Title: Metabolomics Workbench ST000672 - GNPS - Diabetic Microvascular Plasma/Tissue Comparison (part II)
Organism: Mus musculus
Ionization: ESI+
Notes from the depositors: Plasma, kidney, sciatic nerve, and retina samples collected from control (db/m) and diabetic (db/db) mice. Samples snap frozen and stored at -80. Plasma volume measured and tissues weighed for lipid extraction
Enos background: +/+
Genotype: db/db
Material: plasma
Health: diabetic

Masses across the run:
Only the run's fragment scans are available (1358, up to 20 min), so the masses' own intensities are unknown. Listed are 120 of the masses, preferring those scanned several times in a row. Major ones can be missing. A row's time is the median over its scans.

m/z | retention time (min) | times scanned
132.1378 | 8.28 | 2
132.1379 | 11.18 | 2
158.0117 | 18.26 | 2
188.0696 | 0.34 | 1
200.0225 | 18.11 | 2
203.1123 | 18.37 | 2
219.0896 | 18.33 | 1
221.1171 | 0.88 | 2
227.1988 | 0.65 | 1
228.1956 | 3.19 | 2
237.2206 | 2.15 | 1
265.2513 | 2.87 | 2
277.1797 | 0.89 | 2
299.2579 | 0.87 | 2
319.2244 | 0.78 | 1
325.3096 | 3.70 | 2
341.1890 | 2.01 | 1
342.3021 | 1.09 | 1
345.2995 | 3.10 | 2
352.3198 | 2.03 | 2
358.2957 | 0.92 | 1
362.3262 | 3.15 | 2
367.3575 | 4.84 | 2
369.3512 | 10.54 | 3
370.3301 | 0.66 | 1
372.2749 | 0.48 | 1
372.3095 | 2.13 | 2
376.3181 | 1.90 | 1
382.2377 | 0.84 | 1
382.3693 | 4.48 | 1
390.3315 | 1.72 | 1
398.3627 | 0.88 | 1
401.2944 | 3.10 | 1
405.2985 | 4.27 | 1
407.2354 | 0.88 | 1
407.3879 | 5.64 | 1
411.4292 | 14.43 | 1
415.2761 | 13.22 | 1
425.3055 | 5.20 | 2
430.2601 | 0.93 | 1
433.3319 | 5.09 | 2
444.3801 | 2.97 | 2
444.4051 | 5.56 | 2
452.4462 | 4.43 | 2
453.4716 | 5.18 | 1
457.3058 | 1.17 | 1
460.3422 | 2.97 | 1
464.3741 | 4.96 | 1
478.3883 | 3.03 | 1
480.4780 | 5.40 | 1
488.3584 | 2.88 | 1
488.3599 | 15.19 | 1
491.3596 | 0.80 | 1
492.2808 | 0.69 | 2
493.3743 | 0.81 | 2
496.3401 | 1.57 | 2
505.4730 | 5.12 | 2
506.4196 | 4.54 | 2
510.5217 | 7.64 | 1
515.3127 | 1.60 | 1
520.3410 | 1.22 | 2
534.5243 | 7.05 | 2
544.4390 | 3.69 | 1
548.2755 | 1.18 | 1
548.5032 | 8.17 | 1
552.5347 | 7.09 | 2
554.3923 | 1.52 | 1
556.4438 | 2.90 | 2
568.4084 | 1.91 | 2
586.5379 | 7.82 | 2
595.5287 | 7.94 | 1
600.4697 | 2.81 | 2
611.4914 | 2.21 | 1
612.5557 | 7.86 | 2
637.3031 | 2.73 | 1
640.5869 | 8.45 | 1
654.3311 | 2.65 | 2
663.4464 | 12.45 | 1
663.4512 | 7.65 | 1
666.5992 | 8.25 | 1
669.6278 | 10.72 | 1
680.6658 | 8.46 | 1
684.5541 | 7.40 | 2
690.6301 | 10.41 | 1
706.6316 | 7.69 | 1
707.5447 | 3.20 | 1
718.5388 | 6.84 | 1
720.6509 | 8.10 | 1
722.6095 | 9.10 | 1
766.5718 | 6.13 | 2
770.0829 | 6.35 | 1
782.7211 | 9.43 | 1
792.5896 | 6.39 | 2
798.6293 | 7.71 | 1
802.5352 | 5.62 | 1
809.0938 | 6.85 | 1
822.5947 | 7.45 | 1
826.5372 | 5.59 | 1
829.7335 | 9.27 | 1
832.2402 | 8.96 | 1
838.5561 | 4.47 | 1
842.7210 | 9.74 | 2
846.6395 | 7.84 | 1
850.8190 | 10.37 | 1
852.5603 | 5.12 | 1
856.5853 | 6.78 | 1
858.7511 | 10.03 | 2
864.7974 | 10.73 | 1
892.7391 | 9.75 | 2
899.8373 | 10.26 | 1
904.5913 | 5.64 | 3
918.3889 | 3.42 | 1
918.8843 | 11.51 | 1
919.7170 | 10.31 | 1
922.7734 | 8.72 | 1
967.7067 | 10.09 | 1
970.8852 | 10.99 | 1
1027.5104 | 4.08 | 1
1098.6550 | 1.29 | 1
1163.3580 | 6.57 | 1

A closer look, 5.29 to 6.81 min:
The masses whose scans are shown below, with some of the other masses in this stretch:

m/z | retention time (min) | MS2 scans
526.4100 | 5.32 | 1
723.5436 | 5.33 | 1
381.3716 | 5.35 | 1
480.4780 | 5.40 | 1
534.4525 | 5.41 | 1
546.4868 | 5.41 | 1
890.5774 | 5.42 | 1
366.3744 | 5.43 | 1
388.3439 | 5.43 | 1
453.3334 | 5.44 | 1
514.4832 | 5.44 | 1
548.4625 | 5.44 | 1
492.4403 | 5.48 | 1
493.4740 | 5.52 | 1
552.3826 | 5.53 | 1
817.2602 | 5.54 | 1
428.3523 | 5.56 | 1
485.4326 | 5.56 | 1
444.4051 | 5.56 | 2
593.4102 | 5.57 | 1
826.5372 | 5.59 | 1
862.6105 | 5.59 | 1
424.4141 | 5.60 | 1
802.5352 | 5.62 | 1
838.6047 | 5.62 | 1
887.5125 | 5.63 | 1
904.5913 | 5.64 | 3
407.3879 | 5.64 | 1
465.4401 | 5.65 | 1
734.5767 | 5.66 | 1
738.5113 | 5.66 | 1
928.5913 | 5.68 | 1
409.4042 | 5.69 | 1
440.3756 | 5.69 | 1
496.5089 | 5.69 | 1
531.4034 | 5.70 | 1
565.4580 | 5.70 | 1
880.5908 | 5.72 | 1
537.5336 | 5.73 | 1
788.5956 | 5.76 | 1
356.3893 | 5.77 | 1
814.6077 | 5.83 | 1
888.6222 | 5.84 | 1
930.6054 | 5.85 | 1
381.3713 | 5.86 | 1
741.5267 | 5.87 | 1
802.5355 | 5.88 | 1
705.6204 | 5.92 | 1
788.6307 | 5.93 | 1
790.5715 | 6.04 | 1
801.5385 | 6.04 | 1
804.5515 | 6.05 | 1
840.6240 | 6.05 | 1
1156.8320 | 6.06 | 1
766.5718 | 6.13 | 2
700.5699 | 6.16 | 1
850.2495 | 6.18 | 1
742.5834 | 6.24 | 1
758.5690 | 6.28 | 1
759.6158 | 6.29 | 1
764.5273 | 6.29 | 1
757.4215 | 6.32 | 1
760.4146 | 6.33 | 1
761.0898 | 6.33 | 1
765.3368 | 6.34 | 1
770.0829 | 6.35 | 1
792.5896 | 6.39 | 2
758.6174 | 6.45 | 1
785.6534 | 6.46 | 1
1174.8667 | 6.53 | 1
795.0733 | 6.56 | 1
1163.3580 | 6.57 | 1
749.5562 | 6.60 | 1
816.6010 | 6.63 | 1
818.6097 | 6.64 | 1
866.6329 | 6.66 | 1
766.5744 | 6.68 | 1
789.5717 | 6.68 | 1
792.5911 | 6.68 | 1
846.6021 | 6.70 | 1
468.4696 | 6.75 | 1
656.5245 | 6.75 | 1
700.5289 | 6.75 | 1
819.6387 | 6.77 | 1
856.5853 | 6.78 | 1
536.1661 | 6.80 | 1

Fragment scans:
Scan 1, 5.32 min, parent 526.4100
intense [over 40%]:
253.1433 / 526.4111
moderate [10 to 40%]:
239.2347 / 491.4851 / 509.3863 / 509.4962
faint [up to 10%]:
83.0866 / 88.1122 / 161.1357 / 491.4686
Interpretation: Tentative composition C30H56NO6+.
Annotated peaks:
526.4111 C30H56NO6+ precursor
509.3863 C30H53O6+ (NH3 lost)
253.1433 C14H21O4+
88.1122 C5H14N+
83.0866 C6H11+

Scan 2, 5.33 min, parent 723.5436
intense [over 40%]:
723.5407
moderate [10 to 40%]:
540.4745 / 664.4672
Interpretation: Tentatively the lipid SM 34:2;O2 (C39H77N2O6P, [M+Na]+).
Annotated peaks:
723.5407 C39H77N2NaO6P+ precursor
664.4672 C36H68NNaO6P+ (C3H9N lost)
540.4745 C34H63NNaO2+ (C5H14NO4P lost)

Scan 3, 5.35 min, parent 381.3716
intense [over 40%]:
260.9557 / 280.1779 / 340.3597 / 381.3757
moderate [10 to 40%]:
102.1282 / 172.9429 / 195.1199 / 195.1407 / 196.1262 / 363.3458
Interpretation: Fragments with one fitting formula: 102.1282 C6H16N+.

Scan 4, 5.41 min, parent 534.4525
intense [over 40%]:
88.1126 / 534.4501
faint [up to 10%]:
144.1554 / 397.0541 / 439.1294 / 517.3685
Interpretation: Fragments with one fitting formula: 88.1126 C5H14N+. Ranked ion formulas (unconfirmed): C33H60NO4+, score 0.15.

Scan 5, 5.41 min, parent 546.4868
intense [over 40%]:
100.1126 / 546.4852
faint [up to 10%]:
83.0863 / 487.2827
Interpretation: Ranked ion formulas (unconfirmed): C35H64NO3+, score 0.69. The first would be C35H63NO3 as [M+H]+. If C35H64NO3+: assigned product ions: 100.1126 C6H14N+, 83.0863 C6H11+.

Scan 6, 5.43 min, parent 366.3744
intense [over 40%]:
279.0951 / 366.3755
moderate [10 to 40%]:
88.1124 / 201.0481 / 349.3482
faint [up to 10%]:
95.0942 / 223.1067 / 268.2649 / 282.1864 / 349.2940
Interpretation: Tentative composition C24H48NO+.

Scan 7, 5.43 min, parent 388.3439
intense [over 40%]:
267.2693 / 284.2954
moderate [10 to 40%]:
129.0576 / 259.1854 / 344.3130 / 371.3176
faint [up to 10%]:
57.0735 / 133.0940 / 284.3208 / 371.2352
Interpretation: Losses from the precursor: NH3 to 371.3176. Ranked ion formulas (unconfirmed): C22H46NO4+, score 0.63. If C22H46NO4+: peaks explained: 371.3176 C22H43O4+, 284.2954 C18H38NO+, 267.2693 C18H35O+.

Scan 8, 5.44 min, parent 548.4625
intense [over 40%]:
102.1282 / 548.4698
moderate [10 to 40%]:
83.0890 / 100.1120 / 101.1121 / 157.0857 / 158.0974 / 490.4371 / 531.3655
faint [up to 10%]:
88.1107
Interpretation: Fragments with one fitting formula: 158.0974 C11H12N+, 102.1282 C6H16N+, 100.1120 C6H14N+.

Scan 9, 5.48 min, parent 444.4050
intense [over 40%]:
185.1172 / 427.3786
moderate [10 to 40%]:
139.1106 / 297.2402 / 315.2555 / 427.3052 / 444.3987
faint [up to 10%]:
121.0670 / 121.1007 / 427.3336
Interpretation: Likely formula C26H50O4 ([M+NH4]+, ion C26H54NO4+). Class: Fatty Acyls. A better scan would help confirm this.
Annotated peaks:
427.3786 C26H51O4+ (NH3 lost)
315.2555 C18H35O4+ (C8H19N lost)
185.1172 C10H17O3+
121.1007 C9H13+
Possible structures for C26H50O4 [M+NH4]+ (probability):
Dioctyl sebacate, CCCCCCCCOC(=O)CCCCCCCCC(=O)OCCCCCCCC 0.29
bis(6-methylheptyl) decanedioate, CC(C)CCCCCOC(=O)CCCCCCCCC(=O)OCCCCCC(C)C 0.06
not listed 0.65

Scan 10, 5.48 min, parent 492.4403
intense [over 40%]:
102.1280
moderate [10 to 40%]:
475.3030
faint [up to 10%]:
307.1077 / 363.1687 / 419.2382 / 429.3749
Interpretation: Tentative composition C31H58NO3+. A better scan would help confirm this.
Annotated peaks:
429.3749 C29H49O2+

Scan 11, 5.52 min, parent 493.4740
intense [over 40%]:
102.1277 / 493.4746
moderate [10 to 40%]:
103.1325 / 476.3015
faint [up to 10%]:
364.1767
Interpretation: Fragments with one fitting formula: 102.1277 C6H16N+. Ranked ion formulas (unconfirmed): C31H61N2O2+, score 0.41.

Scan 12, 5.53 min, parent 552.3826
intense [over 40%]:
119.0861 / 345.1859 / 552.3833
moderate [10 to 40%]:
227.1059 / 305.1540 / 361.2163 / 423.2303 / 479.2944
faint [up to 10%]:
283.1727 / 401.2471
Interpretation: Fragments with one fitting formula: 119.0861 C9H11+. Ranked ion formulas (unconfirmed): C30H54N3O4S+, score 0.48; C38H50NO2+, score 0.43.

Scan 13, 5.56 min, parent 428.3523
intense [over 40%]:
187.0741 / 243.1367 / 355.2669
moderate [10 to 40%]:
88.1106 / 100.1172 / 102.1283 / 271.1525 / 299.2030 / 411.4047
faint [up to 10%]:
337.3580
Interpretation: Fragments with one fitting formula: 102.1283 C6H16N+.

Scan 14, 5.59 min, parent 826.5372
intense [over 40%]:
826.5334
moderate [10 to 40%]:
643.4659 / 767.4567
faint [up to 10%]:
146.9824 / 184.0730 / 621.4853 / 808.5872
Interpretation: Ion formula C46H78NNaO8P+; adduct and structure open.

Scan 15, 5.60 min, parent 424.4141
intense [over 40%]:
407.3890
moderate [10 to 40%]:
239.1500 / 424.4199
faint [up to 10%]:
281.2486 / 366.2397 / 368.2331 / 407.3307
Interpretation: Tentative composition C27H54NO2+. A better scan would help confirm this.
Annotated peaks:
424.4199 C27H54NO2+ precursor
407.3890 C27H51O2+ (NH3 lost)
281.2486 C18H33O2+ (C9H21N lost)

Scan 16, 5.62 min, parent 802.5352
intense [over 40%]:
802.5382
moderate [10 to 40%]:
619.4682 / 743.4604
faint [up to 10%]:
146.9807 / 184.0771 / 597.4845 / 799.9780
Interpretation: Probably PC 36:5, C44H78NO8P, as [M+Na]+.
Annotated peaks:
802.5382 C44H78NNaO8P+ precursor
743.4604 C41H69NaO8P+ (C3H9N lost)
184.0771 C12H10NO+

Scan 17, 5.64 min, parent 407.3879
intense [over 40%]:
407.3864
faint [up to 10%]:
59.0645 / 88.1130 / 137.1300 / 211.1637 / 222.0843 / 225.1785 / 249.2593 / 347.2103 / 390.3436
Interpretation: Fragments with one fitting formula: 88.1130 C5H14N+.

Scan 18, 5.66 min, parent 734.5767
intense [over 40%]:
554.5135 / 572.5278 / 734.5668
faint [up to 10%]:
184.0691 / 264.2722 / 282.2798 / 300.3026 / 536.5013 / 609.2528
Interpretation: Losses from the precursor: C6H10O5 to 572.5278, C6H12O6 to 554.5135. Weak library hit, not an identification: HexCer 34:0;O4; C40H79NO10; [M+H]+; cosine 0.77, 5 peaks.

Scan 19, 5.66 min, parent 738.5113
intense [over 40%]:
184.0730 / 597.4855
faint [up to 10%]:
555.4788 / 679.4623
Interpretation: Ion formula C41H73NO8P+; adduct and structure open. Class: Glycerophospholipids.
Annotated peaks:
555.4788 C37H63O3+ (C4H10NO5P lost)
184.0730 C5H15NO4P+

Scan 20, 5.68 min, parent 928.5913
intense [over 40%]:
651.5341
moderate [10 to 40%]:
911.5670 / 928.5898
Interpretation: Tentatively the lipid PI 40:6 (C49H83O13P, [M+NH4]+).
Annotated peaks:
928.5898 C49H87NO13P+ precursor
911.5670 C49H84O13P+ (NH3 lost)

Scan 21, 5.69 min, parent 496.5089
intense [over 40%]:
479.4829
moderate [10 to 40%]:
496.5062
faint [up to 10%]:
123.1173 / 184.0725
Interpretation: Tentative composition C32H66NO2+. A better scan would help confirm this.
Annotated peaks:
496.5062 C32H66NO2+ precursor
479.4829 C32H63O2+ (NH3 lost)
123.1173 C9H15+

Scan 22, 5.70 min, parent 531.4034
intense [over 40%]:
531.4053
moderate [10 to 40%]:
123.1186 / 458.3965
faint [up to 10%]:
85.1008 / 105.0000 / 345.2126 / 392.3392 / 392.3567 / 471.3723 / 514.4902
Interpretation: Tentative composition C31H56NaO5+. Another ion of the same compound would help confirm this.

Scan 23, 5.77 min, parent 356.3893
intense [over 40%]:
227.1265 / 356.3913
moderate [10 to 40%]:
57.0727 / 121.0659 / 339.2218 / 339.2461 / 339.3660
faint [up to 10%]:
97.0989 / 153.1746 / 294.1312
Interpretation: Fragments with one fitting formula: 121.0659 C8H9O+.

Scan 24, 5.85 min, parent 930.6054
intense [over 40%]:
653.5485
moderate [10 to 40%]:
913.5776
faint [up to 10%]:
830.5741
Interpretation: Fragments are those of a phosphatidylinositol. Mass fits PI 40:5, C49H85O13P, as [M+NH4]+. Sum composition; the individual chains are not resolved.
Annotated peaks:
913.5776 C49H86O13P+ (NH3 lost)

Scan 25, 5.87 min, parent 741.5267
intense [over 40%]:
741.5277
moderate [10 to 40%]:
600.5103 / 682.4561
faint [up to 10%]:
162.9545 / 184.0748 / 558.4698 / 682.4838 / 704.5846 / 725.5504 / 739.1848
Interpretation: Losses from the precursor: C3H9N to 682.4561, C2H8NO4P to 600.5103.

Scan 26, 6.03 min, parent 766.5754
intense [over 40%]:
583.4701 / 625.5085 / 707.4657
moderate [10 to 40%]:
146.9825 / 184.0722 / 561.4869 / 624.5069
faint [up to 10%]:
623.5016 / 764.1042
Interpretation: Tentative composition C44H81NO7P+. A better scan would help confirm this.
Annotated peaks:
561.4869 C36H65O4+

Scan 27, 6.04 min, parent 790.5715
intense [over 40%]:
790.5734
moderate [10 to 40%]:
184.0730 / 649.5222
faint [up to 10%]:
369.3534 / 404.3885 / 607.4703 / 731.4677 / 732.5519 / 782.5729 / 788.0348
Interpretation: [M+H]+ of PC O-38:7, C46H80NO7P (rule-based lipid annotation).
Annotated peaks:
790.5734 C46H81NO7P+ precursor
404.3885 C27H50NO+
369.3534 C27H45+
184.0730 C5H15NO4P+

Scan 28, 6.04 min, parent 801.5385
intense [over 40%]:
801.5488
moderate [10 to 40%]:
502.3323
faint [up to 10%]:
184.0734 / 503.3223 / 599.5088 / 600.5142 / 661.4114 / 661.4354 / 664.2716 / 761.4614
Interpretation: Tentative composition C42H78N2O10P+.
Annotated peaks:
801.5488 C42H78N2O10P+ precursor
661.4114 C34H62O10P+ (C8H16N2 lost)
502.3323 C26H49NO6P+
184.0734 C5H15NO4P+

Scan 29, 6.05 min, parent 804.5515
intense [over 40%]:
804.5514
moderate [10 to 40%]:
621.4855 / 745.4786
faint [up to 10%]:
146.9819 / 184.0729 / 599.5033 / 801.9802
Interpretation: Likely formula C44H80NO8P ([M+Na]+, ion C44H80NNaO8P+). Class: Glycerophospholipids.
Annotated peaks:
804.5514 C44H80NNaO8P+ precursor
745.4786 C41H71NaO8P+ (C3H9N lost)
146.9819 C2H5NaO4P+

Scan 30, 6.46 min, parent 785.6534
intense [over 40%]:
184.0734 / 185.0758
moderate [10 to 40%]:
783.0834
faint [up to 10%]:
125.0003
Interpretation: Fragments are those of a sphingomyelin. Mass fits SM 40:2;O2, C45H89N2O6P, as [M+H]+.
Annotated peaks:
184.0734 C5H15NO4P+
125.0003 C2H6O4P+

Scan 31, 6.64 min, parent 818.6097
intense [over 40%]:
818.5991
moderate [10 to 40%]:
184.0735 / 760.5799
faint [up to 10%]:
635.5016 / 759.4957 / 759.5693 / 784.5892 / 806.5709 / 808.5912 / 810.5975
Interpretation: Level 3: PC O-40:7 | C48H84NO7P | [M+H]+.
Annotated peaks:
818.5991 C48H85NO7P+ precursor
760.5799 C46H81O6P+•
759.5693 C46H80O6P+ (C2H5NO lost)
184.0735 C5H15NO4P+

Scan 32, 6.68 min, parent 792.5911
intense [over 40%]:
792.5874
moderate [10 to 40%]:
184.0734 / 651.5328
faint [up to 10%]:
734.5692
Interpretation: Probably PC O-38:6, C46H82NO7P, as [M+H]+.
Annotated peaks:
792.5874 C46H83NO7P+ precursor
184.0734 C5H15NO4P+

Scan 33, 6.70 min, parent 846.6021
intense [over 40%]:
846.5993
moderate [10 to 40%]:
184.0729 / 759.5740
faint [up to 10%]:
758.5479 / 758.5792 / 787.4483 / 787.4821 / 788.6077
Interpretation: Level 4: C49H85NO8P+.
Annotated peaks:
846.5993 C49H85NO8P+ precursor
758.5479 C45H77NO6P+ (C4H8O2 lost)
184.0729 C5H15NO4P+

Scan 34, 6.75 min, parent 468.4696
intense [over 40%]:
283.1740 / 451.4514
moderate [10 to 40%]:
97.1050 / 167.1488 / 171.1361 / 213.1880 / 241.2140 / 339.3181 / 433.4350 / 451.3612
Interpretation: Losses from the precursor: H2O + NH3 to 433.4350.

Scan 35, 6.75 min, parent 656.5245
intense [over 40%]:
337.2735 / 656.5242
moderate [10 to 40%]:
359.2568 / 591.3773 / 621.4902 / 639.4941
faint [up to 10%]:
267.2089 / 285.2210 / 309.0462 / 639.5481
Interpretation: Level 3: DG 18:2_20:5 | C41H66O5 | [M+NH4]+. Double-bond positions are not determined.
Annotated peaks:
656.5242 C41H70NO5+ precursor
621.4902 C41H65O4+ (H2O + NH3 lost)
359.2568 C23H35O3+
337.2735 C21H37O3+
285.2210 C20H29O+

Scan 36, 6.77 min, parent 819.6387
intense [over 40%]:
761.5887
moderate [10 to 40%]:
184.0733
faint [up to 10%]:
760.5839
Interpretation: Tentatively the lipid SM 43:6;O2 (C48H87N2O6P, [M+H]+).
Annotated peaks:
761.5887 C46H82O6P+ (C2H6N2 lost)
184.0733 C5H15NO4P+

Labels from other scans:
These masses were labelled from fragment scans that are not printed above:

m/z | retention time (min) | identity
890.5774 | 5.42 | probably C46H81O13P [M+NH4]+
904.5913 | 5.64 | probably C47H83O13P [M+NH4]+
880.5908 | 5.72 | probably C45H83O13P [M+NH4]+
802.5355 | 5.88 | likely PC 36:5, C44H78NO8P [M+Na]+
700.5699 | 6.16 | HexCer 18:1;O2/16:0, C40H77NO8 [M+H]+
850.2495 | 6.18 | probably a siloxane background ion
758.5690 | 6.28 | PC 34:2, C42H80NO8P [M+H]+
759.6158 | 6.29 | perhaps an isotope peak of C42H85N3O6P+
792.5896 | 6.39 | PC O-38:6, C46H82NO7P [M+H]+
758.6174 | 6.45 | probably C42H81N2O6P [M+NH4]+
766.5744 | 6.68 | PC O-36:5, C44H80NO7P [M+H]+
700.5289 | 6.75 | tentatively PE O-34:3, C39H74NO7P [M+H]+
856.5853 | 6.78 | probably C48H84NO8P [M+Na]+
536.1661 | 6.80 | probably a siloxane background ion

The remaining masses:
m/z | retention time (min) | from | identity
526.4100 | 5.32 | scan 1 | tentatively C30H56NO6+
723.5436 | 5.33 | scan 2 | tentatively SM 34:2;O2, C39H77N2O6P [M+Na]+
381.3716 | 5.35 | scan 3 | unknown
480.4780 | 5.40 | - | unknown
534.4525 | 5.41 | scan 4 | unknown
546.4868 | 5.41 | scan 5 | unknown
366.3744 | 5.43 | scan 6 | tentatively C24H48NO+
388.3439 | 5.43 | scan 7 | unknown
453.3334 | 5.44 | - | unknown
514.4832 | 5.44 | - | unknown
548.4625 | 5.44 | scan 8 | unknown
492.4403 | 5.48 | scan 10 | tentatively C31H58NO3+
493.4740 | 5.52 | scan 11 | unknown
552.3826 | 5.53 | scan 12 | unknown
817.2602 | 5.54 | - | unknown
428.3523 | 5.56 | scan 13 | unknown
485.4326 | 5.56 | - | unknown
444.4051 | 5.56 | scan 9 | probably C26H50O4 [M+NH4]+
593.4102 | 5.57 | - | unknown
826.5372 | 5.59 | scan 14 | probably C46H78NNaO8P+
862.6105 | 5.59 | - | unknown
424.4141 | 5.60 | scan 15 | tentatively C27H54NO2+
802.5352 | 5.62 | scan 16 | likely PC 36:5, C44H78NO8P [M+Na]+
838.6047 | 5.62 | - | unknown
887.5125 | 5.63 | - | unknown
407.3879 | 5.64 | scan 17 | unknown
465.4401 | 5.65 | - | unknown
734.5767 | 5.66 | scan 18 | unknown
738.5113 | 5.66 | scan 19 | C41H73NO8P+
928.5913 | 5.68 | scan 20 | tentatively PI 40:6, C49H83O13P [M+NH4]+
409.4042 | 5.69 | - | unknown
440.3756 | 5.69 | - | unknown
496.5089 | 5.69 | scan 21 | tentatively C32H66NO2+
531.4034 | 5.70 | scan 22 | tentatively C31H56NaO5+
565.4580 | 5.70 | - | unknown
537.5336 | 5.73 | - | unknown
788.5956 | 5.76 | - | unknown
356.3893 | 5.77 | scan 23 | unknown
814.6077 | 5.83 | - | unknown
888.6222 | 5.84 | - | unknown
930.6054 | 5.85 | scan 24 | PI 40:5, C49H85O13P [M+NH4]+
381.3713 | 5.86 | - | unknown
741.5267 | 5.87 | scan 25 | unknown
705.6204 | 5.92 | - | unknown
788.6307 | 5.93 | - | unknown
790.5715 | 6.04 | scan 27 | PC O-38:7, C46H80NO7P [M+H]+
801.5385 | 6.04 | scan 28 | tentatively C42H78N2O10P+
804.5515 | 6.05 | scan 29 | probably C44H80NO8P [M+Na]+
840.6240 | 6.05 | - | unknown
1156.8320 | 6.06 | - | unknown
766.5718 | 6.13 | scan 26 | tentatively C44H81NO7P+
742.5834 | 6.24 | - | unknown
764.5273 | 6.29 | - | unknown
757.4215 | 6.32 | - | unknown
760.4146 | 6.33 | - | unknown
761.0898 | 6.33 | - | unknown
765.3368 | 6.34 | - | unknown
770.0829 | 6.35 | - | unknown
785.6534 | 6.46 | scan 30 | SM 40:2;O2, C45H89N2O6P [M+H]+
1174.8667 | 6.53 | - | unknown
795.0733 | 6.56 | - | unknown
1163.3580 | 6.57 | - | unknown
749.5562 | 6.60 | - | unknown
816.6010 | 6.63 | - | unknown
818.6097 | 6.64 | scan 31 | PC O-40:7, C48H84NO7P [M+H]+
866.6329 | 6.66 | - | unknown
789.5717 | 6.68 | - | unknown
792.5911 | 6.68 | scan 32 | likely PC O-38:6, C46H82NO7P [M+H]+
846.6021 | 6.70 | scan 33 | C49H85NO8P+
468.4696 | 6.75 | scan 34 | unknown
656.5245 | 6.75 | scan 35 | DG 18:2_20:5, C41H66O5 [M+NH4]+
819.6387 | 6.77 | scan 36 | tentatively SM 43:6;O2, C48H87N2O6P [M+H]+